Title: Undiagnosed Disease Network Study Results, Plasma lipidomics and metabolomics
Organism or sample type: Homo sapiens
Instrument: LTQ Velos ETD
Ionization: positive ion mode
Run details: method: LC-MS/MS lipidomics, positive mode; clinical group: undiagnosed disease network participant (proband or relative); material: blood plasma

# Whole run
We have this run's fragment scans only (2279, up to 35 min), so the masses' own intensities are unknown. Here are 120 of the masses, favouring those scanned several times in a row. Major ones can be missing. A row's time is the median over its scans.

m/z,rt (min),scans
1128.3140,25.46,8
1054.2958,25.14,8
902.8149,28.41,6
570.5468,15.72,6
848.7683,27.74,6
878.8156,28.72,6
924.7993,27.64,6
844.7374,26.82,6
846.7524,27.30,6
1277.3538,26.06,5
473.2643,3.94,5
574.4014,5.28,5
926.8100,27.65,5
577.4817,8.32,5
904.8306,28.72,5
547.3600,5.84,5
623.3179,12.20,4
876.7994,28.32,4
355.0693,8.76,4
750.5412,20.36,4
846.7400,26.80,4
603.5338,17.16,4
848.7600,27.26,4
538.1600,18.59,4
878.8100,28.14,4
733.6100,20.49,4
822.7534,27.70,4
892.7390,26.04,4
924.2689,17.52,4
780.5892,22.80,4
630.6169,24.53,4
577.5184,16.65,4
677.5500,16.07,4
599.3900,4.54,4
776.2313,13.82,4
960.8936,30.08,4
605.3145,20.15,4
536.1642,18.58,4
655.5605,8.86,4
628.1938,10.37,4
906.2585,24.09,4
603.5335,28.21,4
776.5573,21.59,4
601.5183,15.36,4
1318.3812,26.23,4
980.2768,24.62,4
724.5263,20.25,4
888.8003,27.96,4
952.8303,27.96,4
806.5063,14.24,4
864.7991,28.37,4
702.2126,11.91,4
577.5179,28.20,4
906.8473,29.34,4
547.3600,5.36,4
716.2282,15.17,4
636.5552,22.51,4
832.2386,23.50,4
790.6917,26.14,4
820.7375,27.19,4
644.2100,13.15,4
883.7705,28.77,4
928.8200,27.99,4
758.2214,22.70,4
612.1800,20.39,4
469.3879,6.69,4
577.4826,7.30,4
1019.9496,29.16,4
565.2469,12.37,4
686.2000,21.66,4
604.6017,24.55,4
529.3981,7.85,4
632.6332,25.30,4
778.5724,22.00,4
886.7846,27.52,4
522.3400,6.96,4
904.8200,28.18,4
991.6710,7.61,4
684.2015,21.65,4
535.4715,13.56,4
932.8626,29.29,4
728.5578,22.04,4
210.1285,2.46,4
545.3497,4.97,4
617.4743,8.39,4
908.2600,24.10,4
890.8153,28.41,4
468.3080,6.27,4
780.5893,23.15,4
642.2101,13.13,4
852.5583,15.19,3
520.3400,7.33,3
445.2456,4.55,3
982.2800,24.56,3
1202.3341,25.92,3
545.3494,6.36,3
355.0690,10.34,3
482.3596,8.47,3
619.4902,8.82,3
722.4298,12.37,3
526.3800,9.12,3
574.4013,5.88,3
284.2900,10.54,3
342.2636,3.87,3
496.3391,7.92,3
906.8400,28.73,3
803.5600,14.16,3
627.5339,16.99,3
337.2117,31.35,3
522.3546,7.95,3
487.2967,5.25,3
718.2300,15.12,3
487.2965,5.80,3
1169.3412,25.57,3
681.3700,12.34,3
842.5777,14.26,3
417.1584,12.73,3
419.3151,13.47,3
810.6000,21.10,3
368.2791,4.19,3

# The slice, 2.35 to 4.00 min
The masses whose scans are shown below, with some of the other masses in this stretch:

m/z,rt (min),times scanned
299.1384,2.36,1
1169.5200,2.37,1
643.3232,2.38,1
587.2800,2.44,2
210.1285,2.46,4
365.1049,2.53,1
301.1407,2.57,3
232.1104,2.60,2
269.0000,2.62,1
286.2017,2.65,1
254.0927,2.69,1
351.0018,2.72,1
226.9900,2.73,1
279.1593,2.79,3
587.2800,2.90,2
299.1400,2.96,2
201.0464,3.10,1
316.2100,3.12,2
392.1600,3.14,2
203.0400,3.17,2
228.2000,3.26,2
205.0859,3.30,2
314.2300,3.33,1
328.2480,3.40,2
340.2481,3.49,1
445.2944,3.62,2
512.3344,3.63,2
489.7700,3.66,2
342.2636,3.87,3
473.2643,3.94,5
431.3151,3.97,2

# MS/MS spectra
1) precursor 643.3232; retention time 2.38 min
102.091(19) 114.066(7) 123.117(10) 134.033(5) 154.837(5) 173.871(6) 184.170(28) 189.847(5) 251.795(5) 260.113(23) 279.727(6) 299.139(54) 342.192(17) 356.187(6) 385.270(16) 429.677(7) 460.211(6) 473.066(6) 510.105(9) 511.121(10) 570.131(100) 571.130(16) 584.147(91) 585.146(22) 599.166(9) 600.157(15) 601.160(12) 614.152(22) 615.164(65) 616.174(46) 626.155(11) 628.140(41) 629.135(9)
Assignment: By mass alone: 123.117 C9H15+, 114.066 C4H8N3O+, 102.091 C5H12NO+.

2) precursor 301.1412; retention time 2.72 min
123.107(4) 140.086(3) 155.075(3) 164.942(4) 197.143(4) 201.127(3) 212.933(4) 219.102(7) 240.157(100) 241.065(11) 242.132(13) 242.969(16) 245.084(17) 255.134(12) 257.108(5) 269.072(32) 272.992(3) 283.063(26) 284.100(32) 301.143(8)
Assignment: Ion formula probably C16H22NaO4+. Another ion of the same compound would help confirm this. Much of the strong signal is not assigned to this ion.

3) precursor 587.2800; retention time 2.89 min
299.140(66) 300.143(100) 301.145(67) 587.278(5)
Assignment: Candidate ion formulas, none certain: C27H43N2O12+, score 0.17.

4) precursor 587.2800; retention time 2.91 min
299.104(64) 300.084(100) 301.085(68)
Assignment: Candidate ion formulas, none certain: C27H43N2O12+, score 0.11.

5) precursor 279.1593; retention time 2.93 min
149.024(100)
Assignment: Ion C16H23O4+, likely [M+H]+ of C16H22O4; structure open. Likely class: Benzene and substituted derivatives.
Peak assignments:
  149.024 C8H5O3+
Possible structures for C16H22O4 [M+H]+ (probability):
  Dibutyl phthalate, CCCCOC(=O)c1ccccc1C(=O)OCCCC, p=0.27
  Octyl hydrogen phthalate, CCCCCCCCOC(=O)c1ccccc1C(=O)O, p=0.04
  Diisobutyl phthalate, CC(C)COC(=O)c1ccccc1C(=O)OCC(C)C, p=0.04
  other, p=0.65

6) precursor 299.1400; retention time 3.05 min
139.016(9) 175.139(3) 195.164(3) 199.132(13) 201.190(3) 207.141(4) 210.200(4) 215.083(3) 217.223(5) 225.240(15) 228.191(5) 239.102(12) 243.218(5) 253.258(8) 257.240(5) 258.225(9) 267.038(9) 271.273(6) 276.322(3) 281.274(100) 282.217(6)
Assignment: Ion formula probably C17H19N2O3+. A better scan would help confirm this. Much of the strong signal is not assigned to this ion.

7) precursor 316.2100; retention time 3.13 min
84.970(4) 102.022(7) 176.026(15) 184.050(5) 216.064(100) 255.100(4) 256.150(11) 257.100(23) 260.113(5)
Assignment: Ion formula probably C16H30NO5+. A better scan would help confirm this. Much of the strong signal is not assigned to this ion.

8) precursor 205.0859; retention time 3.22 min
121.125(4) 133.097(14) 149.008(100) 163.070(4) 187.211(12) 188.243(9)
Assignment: Ion formula probably C12H13O3+. A better scan would help confirm this. Much of the strong signal is not assigned to this ion.

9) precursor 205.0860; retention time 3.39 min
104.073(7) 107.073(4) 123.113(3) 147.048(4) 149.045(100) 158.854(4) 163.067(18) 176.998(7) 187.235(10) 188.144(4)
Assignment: Ion formula probably C12H13O3+. A better scan would help confirm this. Much of the strong signal is not assigned to this ion.

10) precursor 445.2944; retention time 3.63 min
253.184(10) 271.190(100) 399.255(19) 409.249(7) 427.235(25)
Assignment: Ion C27H41O5+, likely [M+H]+ of C27H40O5; structure open. A better scan would help confirm this.
Peak assignments:
  271.190 C15H27O4+

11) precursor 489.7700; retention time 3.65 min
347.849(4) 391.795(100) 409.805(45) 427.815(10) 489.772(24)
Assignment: Reads as inorganic or metal-containing ion.

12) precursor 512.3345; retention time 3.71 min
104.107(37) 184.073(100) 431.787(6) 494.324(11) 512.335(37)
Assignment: Tentatively the lipid LPC 16:0;O (C24H50NO8P, [M+H]+).
Peak assignments:
  512.335 C24H51NO8P+ (precursor)
  494.324 C24H49NO7P+ loss of H2O
  184.073 C5H15NO4P+
  104.107 C5H14NO+

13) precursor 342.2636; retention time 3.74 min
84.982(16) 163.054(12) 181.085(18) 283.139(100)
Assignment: Ion formula probably C19H36NO4+. A better scan would help confirm this. Much of the strong signal is not assigned to this ion.

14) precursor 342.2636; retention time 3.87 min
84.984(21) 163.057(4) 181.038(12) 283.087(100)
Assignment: Ion formula probably C19H36NO4+. A better scan would help confirm this. Much of the strong signal is not assigned to this ion.

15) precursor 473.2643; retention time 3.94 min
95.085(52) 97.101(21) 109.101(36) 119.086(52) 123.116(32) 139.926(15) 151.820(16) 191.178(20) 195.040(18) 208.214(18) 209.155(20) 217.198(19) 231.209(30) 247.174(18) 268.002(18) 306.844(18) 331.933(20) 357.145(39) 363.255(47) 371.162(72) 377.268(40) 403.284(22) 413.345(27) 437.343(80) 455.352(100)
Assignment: By mass alone: 119.086 C9H11+, 109.101 C8H13+, 97.101 C7H13+, 95.085 C7H11+.

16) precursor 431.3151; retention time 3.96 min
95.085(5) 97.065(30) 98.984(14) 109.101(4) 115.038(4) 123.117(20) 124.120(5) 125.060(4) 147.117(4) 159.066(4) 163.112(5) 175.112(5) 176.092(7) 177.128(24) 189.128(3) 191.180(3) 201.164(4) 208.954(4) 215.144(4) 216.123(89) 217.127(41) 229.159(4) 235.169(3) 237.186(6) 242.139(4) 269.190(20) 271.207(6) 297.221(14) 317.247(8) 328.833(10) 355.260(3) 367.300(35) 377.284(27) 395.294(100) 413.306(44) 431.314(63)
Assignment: Likely CC(CCCC(C)C1CCC2C3C(O)CC4=CC(=O)CCC4(C)C3CCC12C)C(=O)O (C27H42O4, [M+H]+). Likely class: Steroids and steroid derivatives.
Peak assignments:
  431.314 C27H43O4+ (precursor)
  413.306 C27H41O3+ loss of H2O
  395.294 C27H39O2+ loss of 2 H2O
  377.284 C27H37O+ loss of 3 H2O
  367.300 C26H39O+ loss of CH2O2 + H2O
  317.247 C21H33O2+ (piece *C(C)C1CCC2C3C(O)CC4=CC(=O)CCC4(C)C3CCC12C)
  297.221 C21H29O+
  269.190 C19H25O+
  237.186 C15H25O2+
  177.128 C12H17O+
  175.112 C12H15O+
  163.112 C11H15O+
  159.066 C7H11O4+
  125.060 C7H9O2+
  123.117 C9H15+
  109.101 C8H13+
  97.065 C6H9O+
  95.085 C7H11+
Possible structures for C27H42O4 [M+H]+ (probability):
  CC(CCCC(C)C1CCC2C3C(O)CC4=CC(=O)CCC4(C)C3CCC12C)C(=O)O, p=0.83
  CC(CCCC(C)C1C(O)CC2C3CC=C4CC(=O)CCC4(C)C3CCC21C)C(=O)O, p=0.03
  other, p=0.14

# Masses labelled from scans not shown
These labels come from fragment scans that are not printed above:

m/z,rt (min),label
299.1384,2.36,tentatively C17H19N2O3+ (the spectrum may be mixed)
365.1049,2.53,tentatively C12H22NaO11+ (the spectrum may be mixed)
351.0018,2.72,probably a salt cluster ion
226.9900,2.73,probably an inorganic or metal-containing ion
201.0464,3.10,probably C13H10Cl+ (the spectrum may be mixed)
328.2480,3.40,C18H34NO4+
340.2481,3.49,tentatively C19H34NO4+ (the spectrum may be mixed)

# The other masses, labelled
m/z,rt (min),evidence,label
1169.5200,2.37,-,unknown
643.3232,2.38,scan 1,unknown
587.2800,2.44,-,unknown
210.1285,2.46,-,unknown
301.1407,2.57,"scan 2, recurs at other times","tentatively C16H22NaO4+ (the spectrum may be mixed) (perhaps background, or a peak's tail)"
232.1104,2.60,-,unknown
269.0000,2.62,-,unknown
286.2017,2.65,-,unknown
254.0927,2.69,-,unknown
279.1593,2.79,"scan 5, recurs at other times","probably C16H22O4 [M+H]+ (perhaps background, or a peak's tail)"
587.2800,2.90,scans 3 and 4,unknown
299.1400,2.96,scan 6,tentatively C17H19N2O3+ (the spectrum may be mixed)
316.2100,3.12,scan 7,tentatively C16H30NO5+ (the spectrum may be mixed)
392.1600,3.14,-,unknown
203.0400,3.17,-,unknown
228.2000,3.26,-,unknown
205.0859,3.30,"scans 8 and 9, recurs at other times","tentatively C12H13O3+ (the spectrum may be mixed) (perhaps background, or a peak's tail)"
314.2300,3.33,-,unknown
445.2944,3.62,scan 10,probably C27H40O5 [M+H]+
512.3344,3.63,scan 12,"tentatively LPC 16:0;O, C24H50NO8P [M+H]+"
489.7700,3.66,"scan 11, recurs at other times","probably an inorganic or metal-containing ion (perhaps background, or a peak's tail)"
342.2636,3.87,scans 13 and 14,tentatively C19H36NO4+ (the spectrum may be mixed)
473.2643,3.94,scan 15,unknown
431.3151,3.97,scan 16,"likely CC(CCCC(C)C1CCC2C3C(O)CC4=CC(=O)CCC4(C)C3CCC12C)C(=O)O, C27H42O4 [M+H]+"